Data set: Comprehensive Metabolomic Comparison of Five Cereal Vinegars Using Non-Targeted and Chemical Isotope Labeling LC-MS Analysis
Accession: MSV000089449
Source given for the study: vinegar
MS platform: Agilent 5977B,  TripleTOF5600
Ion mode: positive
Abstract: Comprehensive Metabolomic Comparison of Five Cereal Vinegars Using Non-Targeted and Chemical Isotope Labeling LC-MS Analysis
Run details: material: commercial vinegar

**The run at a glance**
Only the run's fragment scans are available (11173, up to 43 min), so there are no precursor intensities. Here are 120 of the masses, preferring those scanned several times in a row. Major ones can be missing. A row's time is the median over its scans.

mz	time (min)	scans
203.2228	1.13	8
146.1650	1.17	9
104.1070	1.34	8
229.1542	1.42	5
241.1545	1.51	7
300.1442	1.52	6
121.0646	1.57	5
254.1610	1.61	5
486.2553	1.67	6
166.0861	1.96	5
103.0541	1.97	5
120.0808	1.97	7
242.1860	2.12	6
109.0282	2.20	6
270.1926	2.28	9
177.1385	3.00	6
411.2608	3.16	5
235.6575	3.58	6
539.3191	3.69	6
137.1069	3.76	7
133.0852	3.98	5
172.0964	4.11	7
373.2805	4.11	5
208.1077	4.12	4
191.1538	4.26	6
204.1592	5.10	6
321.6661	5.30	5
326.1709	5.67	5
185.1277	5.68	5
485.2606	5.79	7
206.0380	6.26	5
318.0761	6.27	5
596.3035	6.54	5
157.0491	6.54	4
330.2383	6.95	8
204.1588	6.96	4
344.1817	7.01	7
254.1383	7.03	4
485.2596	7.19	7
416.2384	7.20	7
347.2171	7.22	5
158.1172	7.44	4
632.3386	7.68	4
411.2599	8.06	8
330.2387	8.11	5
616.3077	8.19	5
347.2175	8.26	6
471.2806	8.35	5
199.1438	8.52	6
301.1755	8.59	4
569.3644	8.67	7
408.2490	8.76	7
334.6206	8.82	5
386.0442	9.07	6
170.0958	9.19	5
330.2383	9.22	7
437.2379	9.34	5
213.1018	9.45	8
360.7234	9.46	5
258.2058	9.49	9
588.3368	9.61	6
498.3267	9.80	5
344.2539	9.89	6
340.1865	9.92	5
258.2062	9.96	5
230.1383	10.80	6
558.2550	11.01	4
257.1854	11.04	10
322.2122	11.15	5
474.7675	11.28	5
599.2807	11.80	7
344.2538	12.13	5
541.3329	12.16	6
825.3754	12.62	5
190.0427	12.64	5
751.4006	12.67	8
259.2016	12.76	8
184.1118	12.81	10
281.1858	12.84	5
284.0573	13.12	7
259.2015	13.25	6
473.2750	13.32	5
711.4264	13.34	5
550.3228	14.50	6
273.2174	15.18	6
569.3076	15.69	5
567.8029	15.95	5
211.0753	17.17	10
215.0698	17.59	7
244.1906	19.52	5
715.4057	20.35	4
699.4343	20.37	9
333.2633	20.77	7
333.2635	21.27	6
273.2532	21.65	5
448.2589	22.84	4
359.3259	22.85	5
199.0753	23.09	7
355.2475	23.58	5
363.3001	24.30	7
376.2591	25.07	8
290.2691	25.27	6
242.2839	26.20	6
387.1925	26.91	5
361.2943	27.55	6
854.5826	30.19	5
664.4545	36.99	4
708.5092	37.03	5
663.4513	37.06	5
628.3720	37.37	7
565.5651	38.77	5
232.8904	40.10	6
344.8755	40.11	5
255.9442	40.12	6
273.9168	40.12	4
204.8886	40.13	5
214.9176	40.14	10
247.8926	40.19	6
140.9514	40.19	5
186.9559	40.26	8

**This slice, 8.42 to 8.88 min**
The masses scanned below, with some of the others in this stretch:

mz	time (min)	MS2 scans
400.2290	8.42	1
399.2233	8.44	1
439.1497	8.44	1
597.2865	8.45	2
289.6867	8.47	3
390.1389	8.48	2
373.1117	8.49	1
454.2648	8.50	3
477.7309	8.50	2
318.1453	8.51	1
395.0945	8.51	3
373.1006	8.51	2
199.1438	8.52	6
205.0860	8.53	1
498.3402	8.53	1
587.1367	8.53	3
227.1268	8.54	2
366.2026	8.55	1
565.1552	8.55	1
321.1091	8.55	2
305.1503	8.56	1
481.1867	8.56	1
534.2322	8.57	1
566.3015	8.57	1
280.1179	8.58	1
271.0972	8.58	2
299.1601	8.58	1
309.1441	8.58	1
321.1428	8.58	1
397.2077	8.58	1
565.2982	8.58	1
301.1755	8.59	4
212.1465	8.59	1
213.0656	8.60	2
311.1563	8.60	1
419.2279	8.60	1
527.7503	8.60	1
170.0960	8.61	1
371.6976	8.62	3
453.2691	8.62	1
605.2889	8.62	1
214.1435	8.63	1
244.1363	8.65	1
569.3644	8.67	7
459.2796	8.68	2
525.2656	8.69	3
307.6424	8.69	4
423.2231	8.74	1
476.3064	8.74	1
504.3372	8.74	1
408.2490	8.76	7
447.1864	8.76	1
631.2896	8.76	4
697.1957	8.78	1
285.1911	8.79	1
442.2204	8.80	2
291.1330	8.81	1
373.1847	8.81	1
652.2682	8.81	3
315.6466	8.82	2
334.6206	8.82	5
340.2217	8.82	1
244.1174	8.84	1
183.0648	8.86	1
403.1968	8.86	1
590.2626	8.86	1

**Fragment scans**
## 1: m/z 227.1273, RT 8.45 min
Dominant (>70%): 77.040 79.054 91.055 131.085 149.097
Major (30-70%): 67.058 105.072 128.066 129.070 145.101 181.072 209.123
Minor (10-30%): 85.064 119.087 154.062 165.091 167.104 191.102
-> C12H19O4+; most likely C12H18O4 as [M+H]+. No structure assigned. Estimated probability 0.92. Class: Fatty Acyls.
Structure candidates for C12H18O4 [M+H]+, most likely first:
  43% 12-hydroxyjasmonic acid, O=C(O)CC1CCC(=O)C1CC=CCCO
  8% 4'-hydroxyjasmonic acid, CC(O)C=CCC1C(=O)CCC1CC(=O)O
  4% 8-hydroxyjasmonic acid, CCC=CC(O)C1C(=O)CCC1CC(=O)O
  45% other
Fragment ions:
  79.054 C6H7+ loss of C6H12O4
  85.064 C5H9O+ loss of C7H10O3
  91.055 C7H7+ loss of C5H12O4
  129.070 C10H9+
  131.085 C10H11+
  145.101 C11H13+
  149.097 C10H13O+ loss of C2H6O3
  154.062 C8H10O3+•
  165.091 C10H13O2+ loss of C2H6O2

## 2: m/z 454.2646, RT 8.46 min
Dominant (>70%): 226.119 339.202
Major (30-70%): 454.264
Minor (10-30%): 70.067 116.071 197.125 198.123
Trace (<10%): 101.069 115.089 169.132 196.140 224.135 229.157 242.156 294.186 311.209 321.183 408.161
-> C21H36N5O6+; most likely C21H35N5O6 as [M+H]+. No structure assigned. Estimated probability 0.98. Class: Polypeptides.
Structure candidates for C21H35N5O6 [M+H]+, most likely first:
  6% CCC(C)C(NC(=O)C(CCC(N)=O)NC(=O)C1CCCN1)C(=O)N1CCCC1C(=O)O (in silico)
  6% CC(C)CC(NC(=O)C(CCC(N)=O)NC(=O)C1CCCN1)C(=O)N1CCCC1C(=O)O (in silico)
  88% other
Fragment ions:
  116.071 C5H10NO2+
  196.140 C5H18N5O3+
  197.125 C5H17N4O4+
  198.123 C9H16N3O2+
  224.135 C6H18N5O4+
  226.119 C10H16N3O3+
  229.157 C11H21N2O3+
  311.209 C15H27N4O3+ loss of C6H9NO3
  321.183 C17H25N2O4+ loss of C4H11N3O2
  339.202 C16H27N4O4+ loss of C5H9NO2
  454.264 C21H36N5O6+ precursor

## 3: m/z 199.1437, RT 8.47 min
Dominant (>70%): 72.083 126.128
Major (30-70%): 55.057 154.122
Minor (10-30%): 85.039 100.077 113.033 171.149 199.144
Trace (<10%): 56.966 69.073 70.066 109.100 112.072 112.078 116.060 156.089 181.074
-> Neutral losses: CO to 171.149, CH3NO to 154.122. Low-mass fragments fit 126.128 C8H16N+, 85.039 C3H5N2O+, 70.066 C4H8N+. No confident formula. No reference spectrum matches.

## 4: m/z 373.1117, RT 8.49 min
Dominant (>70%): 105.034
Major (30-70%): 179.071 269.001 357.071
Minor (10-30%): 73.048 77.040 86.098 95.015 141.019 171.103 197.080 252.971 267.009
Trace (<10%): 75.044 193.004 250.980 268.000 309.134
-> Neutral losses: C6H8O6 to 197.080. Low-mass fragments fit 86.098 C5H12N+, 77.040 C6H5+, 75.044 C3H7O2+. No confident formula. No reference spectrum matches.

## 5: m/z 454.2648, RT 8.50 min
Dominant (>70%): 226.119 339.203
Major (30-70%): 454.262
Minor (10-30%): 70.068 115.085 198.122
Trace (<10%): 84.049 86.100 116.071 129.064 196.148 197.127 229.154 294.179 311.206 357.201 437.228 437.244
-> C21H36N5O6+; most likely C21H35N5O6 as [M+H]+. No structure assigned. Estimated probability 0.99. Class: Polypeptides.
Structure candidates for C21H35N5O6 [M+H]+, most likely first:
  6% CCC(C)C(NC(=O)C(CCC(N)=O)NC(=O)C1CCCN1)C(=O)N1CCCC1C(=O)O (in silico)
  6% CC(C)CC(NC(=O)C(CCC(N)=O)NC(=O)C1CCCN1)C(=O)N1CCCC1C(=O)O (in silico)
  88% other
Fragment ions:
  116.071 C5H10NO2+
  226.119 C10H16N3O3+
  229.154 C11H21N2O3+
  339.203 C16H27N4O4+ loss of C5H9NO2
  357.201 C17H29N2O6+ loss of C4H7N3
  454.262 C21H36N5O6+ precursor

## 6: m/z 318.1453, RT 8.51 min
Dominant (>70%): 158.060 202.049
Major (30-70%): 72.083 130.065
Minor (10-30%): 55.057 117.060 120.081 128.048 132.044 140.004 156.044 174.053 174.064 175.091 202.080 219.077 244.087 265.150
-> Best ion formula, uncertain: C16H20N3O4+. Estimated probability 0.57.
Fragment ions:
  120.081 C8H10N+ loss of C8H10N2O4
  128.048 C9H6N+ loss of C7H14N2O4
  130.065 C9H8N+ loss of C7H12N2O4
  132.044 C8H6NO+ loss of C8H14N2O3
  156.044 C10H6NO+ loss of C6H14N2O3
  158.060 C10H8NO+ loss of C6H12N2O3
  202.049 C11H8NO3+ loss of C5H12N2O
  219.077 C11H11N2O3+ loss of C5H9NO

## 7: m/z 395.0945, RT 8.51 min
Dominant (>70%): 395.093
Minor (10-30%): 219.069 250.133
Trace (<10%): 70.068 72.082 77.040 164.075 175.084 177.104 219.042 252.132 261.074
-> The ion is C16H20NaO10+. Another ion of the same compound would help confirm this.

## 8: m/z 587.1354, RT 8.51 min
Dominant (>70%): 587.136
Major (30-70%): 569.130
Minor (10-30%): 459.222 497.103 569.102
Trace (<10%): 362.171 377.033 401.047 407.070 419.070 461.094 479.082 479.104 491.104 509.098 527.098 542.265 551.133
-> C26H28NaO14+; most likely C26H28O14 as [M+Na]+. No structure assigned. Estimated probability 0.79. Class: Flavonoids.
Structure candidates for C26H28O14 [M+Na]+, most likely first:
  6% Apigenin 6-C-glucoside 8-C-arabinoside, O=c1cc(-c2ccc(O)cc2)oc2c(C3OC(CO)C(O)C3O)c(O)c(C3OC(CO)C(O)C(O)C3O)c(O)c12
  5% Schaftoside, O=c1cc(-c2ccc(O)cc2)oc2c(C3OCC(O)C(O)C3O)c(O)c(C3OC(CO)C(O)C(O)C3O)c(O)c12
  4% Isoschaftoside, O=c1cc(-c2ccc(O)cc2)oc2c(C3OC(CO)C(O)C(O)C3O)c(O)c(C3OCC(O)C(O)C3O)c(O)c12
  85% other
Fragment ions:
  362.171 C20H26O6+•
  401.047 C17H14NaO10+ loss of C9H14O4
  461.094 C18H21O14+ loss of C8H7Na
  497.103 C23H22NaO11+ loss of C3H6O3
  569.130 C26H26NaO13+ loss of H2O
  587.136 C26H28NaO14+ precursor

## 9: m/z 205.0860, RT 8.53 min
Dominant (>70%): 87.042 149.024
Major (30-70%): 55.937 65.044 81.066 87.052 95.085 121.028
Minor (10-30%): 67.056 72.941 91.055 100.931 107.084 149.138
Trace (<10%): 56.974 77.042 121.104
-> Best ion formula, uncertain: C12H13O3+. This spectrum alone may not be enough to confirm it. Much of the strong signal is not assigned to this ion.

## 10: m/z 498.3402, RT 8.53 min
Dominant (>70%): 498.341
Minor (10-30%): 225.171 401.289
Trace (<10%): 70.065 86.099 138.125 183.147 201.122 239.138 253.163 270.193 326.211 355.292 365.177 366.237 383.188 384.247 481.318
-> Best ion formula, uncertain: C23H44N7O5+. Estimated probability 0.57.
Fragment ions:
  70.065 C4H8N+
  225.171 C11H21N4O+
  239.138 C12H19N2O3+
  253.163 C7H21N6O4+
  270.193 C12H24N5O2+
  366.237 C19H32N3O4+ loss of C4H12N4O
  384.247 C17H32N6O4+•
  401.289 C18H37N6O4+ loss of C5H7NO
  498.341 C23H44N7O5+ precursor

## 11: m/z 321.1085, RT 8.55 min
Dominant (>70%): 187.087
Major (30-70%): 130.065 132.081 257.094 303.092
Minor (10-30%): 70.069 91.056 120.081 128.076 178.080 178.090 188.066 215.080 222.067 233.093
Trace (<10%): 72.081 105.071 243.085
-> C15H17N2O6+; most likely C15H16N2O6 as [M+H]+. No structure assigned. Estimated probability 0.82.
Fragment ions:
  72.081 C4H10N+
  105.071 C8H9+
  120.081 C8H10N+
  130.065 C9H8N+ loss of C6H9NO6
  132.081 C9H10N+ loss of C6H7NO6
  187.087 C11H11N2O+ loss of C4H6O5
  215.080 C9H13NO5+•
  233.093 C12H13N2O3+ loss of C3H4O3
  243.085 C11H15O6+ loss of C4H2N2

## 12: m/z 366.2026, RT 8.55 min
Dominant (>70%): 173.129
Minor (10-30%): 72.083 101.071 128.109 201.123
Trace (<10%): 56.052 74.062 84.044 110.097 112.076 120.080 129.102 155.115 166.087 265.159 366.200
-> Tentatively Thr-Val-Phe, CC(C)C(NC(=O)C(N)C(C)O)C(=O)NC(Cc1ccccc1)C(=O)O or a related isomer (C18H27N3O5, [M+H]+). Estimated probability 0.53. Class: Polypeptides.
Fragment ions:
  101.071 C4H9N2O+
  120.080 C8H10N+
  129.102 C6H13N2O+
  166.087 C9H12NO2+
  173.129 C8H17N2O2+ loss of C10H11NO3
  201.123 C9H17N2O3+ loss of C9H11NO2
  366.200 C18H28N3O5+ precursor

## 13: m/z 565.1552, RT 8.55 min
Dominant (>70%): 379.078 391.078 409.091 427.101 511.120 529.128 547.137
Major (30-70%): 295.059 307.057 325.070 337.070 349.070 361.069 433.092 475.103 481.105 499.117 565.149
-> Comes out with scan 8, and together they fit one molecule, C26H28O14, as [M+Na]+ there and [M+H]+ here. C26H28O14, seen as [M+H]+. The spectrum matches Isoschaftoside, O=c1cc(-c2ccc(O)cc2)oc2c(C3OC(CO)C(O)C(O)C3O)c(O)c(C3OCC(O)C(O)C3O)c(O)c12 (MSI level 2).
Fragment ions:
  295.059 C17H11O5+
  325.070 C18H13O6+
  337.070 C19H13O6+
  427.101 C22H19O9+ loss of C4H10O5
  433.092 C24H17O8+
  475.103 C26H19O9+

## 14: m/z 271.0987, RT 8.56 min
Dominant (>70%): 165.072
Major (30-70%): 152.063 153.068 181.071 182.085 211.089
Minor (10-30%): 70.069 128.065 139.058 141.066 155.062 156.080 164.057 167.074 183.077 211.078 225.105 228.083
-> Neutral losses: C2H4O2 to 211.078, C5H8O4 to 139.058. No confident formula. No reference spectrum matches.

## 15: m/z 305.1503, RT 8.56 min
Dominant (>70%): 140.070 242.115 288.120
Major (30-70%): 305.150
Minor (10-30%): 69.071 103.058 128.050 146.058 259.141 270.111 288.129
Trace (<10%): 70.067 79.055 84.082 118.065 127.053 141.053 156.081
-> Low-mass fragments fit 156.081 C11H10N+, 128.050 C9H6N+, 118.065 C8H8N+, 79.055 C6H7+. No confident formula. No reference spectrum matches.

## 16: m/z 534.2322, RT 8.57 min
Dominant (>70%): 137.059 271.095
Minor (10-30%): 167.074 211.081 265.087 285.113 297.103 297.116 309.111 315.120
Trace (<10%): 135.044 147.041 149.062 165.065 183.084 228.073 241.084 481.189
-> C27H36NO10+; most likely C27H32O10 as [M+NH4]+. No structure assigned. Estimated probability 0.93. Class: Dibenzylbutane lignans.
Structure candidates for C27H32O10 [M+NH4]+, most likely first:
  44% COc1cc(C(O)C(CO)Oc2ccc(C(O)C(CO)c3ccc(O)c(OC)c3)cc2OC)ccc1O
  6% COc1cc(C(O)C(CO)Oc2ccc(C(O)C(CO)Oc3ccccc3OC)cc2OC)ccc1O
  50% other
Fragment ions:
  135.044 C8H7O2+
  137.059 C8H9O2+
  167.074 C12H9N+•
  211.081 C7H15O7+
  228.073 C6H14NO8+
  265.087 C17H13O3+
  285.113 C17H17O4+
  309.111 C19H17O4+
  481.189 C27H29O8+ loss of 2 H2O + NH3

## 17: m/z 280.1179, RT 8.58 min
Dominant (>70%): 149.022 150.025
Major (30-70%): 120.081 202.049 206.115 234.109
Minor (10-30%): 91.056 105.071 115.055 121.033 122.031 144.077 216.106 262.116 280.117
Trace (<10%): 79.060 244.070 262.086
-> Low-mass fragments fit 120.081 C8H10N+, 115.055 C9H7+. No confident formula. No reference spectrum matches.

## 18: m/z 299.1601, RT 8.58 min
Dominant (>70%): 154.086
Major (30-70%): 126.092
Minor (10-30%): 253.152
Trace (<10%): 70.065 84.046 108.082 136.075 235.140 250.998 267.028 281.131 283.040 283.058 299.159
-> C14H23N2O5+; most likely C14H22N2O5 as [M+H]+. No structure assigned. Estimated probability 0.75. Class: Carboxylic acids and derivatives.
Fragment ions:
  108.082 C7H10N+ loss of C7H13NO5
  126.092 C7H12NO+ loss of C7H11NO4
  154.086 C8H12NO2+ loss of C6H11NO3
  299.159 C14H23N2O5+ precursor

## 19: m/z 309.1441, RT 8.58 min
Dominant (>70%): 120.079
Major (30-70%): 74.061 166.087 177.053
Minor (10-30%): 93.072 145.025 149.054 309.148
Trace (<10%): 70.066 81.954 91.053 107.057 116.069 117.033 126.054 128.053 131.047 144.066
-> C15H21N2O5+; most likely C15H20N2O5 as [M+H]+. No structure assigned. Estimated probability 0.83. Class: Carboxylic acids and derivatives.
Fragment ions:
  70.066 C4H8N+
  74.061 C3H8NO+
  117.033 C8H5O+ loss of C7H16N2O4
  126.054 C6H8NO2+ loss of C9H13NO3
  144.066 C6H10NO3+ loss of C9H11NO2
  145.025 C4H5N2O4+ loss of C11H16O
  166.087 C9H12NO2+ loss of C6H9NO3
  309.148 C15H21N2O5+ precursor

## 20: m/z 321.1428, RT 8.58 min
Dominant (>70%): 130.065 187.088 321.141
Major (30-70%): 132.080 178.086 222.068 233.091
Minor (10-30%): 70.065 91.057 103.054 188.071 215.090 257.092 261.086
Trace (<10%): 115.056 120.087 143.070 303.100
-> The ion is C14H22N2NaO5+. Estimated probability 0.95. Class: Carboxylic acids and derivatives. Another ion of the same compound would help confirm this.
Fragment ions:
  70.065 C4H8N+
  103.054 C8H7+
  130.065 C9H8N+
  132.080 C9H10N+ loss of C5H12NNaO5
  143.070 C7H11O3+ loss of C7H11N2NaO2
  178.086 C10H12NO2+ loss of C4H10NNaO3
  187.088 C11H11N2O+
  188.071 C11H10NO2+
  215.090 C8H16NaO5+ loss of C6H6N2
  261.086 C11H14N2NaO4+ loss of C3H8O
  321.141 C14H22N2NaO5+ precursor

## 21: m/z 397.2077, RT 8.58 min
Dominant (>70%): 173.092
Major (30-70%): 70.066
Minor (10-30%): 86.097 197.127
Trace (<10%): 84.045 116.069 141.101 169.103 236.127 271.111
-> C18H29N4O6+; most likely C18H28N4O6 as [M+H]+. No structure assigned. Estimated probability 0.95. Class: Polypeptides.
Fragment ions:
  70.066 C4H8N+
  84.045 C4H6NO+
  86.097 C5H12N+
  141.101 C7H13N2O+
  173.092 C7H13N2O3+
  197.127 C10H17N2O2+

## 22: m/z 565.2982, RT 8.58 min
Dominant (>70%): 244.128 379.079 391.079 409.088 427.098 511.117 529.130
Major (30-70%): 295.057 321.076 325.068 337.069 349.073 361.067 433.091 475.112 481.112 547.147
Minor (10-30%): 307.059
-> Best ion formula, uncertain: C26H41N6O8+. This spectrum alone may not be enough to confirm it. Much of the strong signal is not assigned to this ion.

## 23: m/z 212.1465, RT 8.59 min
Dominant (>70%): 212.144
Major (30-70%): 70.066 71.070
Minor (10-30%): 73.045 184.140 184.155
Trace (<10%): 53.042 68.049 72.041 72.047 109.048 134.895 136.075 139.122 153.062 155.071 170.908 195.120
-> Neutral losses: NH3 to 195.120. Low-mass fragments fit 70.066 C4H8N+. No confident formula. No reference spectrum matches.

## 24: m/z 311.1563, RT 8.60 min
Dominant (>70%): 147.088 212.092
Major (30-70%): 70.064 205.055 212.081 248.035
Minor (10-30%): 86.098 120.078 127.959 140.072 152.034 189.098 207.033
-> Low-mass fragments fit 140.072 C7H10NO2+, 70.064 C4H8N+. No confident formula. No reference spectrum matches.

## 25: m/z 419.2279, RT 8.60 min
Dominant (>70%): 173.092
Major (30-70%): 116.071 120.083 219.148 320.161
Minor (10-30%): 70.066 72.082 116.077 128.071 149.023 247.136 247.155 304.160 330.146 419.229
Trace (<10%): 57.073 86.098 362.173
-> C21H31N4O5+; most likely C21H30N4O5 as [M+H]+. No structure assigned. Estimated probability 0.95.
Structure candidates for C21H30N4O5 [M+H]+, most likely first:
  14% CC(C)C(NC(=O)C(N)Cc1ccccc1)C(=O)N1CCCC1C(=O)NCC(=O)O (in silico)
  86% other
Fragment ions:
  70.066 C4H8N+
  72.082 C4H10N+
  116.071 C5H10NO2+
  128.071 C6H10NO2+
  149.023 C8H5O3+
  173.092 C7H13N2O3+
  219.148 C13H19N2O+
  247.136 C18H17N+•
  320.161 C16H22N3O4+ loss of C5H9NO
  330.146 C17H20N3O4+ loss of C4H11NO
  362.173 C18H24N3O5+ loss of C3H7N
  419.229 C21H31N4O5+ precursor

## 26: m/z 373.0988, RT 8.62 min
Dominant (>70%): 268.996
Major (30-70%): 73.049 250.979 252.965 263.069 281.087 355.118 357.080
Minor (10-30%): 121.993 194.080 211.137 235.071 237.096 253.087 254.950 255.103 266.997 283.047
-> No confident formula. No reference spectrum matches.

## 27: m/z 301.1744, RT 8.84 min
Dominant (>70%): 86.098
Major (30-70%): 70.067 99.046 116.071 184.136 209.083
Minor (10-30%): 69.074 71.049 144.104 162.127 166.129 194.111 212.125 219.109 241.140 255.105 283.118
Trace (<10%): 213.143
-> Low-mass fragments fit 162.127 C11H16N+, 116.071 C5H10NO2+. No confident formula. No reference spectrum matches.

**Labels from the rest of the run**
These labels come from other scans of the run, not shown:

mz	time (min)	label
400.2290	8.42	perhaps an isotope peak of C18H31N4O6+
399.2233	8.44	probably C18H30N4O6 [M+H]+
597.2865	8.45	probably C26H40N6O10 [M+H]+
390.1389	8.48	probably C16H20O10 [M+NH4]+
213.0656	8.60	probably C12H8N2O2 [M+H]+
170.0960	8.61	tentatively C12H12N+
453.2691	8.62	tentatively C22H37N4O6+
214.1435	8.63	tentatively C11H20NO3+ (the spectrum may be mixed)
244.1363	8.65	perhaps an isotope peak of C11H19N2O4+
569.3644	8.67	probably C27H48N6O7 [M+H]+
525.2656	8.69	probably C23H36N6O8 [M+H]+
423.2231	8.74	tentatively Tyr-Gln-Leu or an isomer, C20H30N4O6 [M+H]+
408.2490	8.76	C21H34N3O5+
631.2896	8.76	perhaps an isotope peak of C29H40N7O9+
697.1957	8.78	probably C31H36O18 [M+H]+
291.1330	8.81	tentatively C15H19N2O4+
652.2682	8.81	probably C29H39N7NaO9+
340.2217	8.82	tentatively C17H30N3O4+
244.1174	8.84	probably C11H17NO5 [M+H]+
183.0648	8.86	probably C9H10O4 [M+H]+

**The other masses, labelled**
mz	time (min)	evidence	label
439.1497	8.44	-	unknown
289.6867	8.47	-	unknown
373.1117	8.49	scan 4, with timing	probably [M+H]+ of the molecule that gives 390.1389 (C16H20O10)
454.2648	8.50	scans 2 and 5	probably C21H35N5O6 [M+H]+
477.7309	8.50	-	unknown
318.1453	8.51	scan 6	tentatively C16H20N3O4+
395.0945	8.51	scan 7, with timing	probably [M+Na]+ of the molecule that gives 390.1389 (C16H20O10)
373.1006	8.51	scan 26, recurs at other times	unknown (perhaps background, or a peak's tail)
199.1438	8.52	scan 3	unknown
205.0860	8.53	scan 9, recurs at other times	tentatively C12H13O3+ (the spectrum may be mixed) (perhaps background, or a peak's tail)
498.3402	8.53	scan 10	tentatively C23H44N7O5+
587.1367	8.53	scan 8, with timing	probably [M+Na]+ of the molecule that gives 565.1552 (putatively Isoschaftoside)
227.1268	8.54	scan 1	probably C12H18O4 [M+H]+
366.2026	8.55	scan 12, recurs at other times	tentatively Thr-Val-Phe or an isomer, C18H27N3O5 [M+H]+ (perhaps background, or a peak's tail)
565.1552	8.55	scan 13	putatively Isoschaftoside, C26H28O14 [M+H]+
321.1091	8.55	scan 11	probably C15H16N2O6 [M+H]+
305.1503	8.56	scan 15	unknown
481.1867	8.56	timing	probably [M+H-2H2O]+ of the molecule that gives 534.2322 (C27H32O10)
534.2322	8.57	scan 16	probably C27H32O10 [M+NH4]+
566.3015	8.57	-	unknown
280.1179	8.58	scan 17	unknown
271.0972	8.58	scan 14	unknown
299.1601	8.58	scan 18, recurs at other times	probably C14H22N2O5 [M+H]+ (perhaps background, or a peak's tail)
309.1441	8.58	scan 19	probably C15H20N2O5 [M+H]+
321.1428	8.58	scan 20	probably C14H22N2NaO5+
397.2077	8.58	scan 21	probably C18H28N4O6 [M+H]+
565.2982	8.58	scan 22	tentatively C26H41N6O8+ (the spectrum may be mixed)
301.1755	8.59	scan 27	unknown
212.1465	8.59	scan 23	unknown
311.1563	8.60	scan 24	unknown
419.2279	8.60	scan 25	probably C21H30N4O5 [M+H]+
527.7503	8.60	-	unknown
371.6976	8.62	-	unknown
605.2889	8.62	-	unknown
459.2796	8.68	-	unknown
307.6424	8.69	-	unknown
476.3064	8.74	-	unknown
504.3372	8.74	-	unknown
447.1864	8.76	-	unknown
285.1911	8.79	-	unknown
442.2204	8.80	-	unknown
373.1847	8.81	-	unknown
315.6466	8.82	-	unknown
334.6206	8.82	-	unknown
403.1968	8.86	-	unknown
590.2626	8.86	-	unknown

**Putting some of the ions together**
- At 8.48 min, 3 masses probably come from one molecule, C16H20O10: 390.1389 [M+NH4]+, 373.1117 [M+H]+ and 395.0945 [M+Na]+.
- At 8.55 min, 2 masses probably come from one molecule, putatively Isoschaftoside (C26H28O14): 565.1552 [M+H]+ and 587.1367 [M+Na]+.
- At 8.57 min, 2 masses probably come from one molecule, C27H32O10: 534.2322 [M+NH4]+ and 481.1867 [M+H-2H2O]+.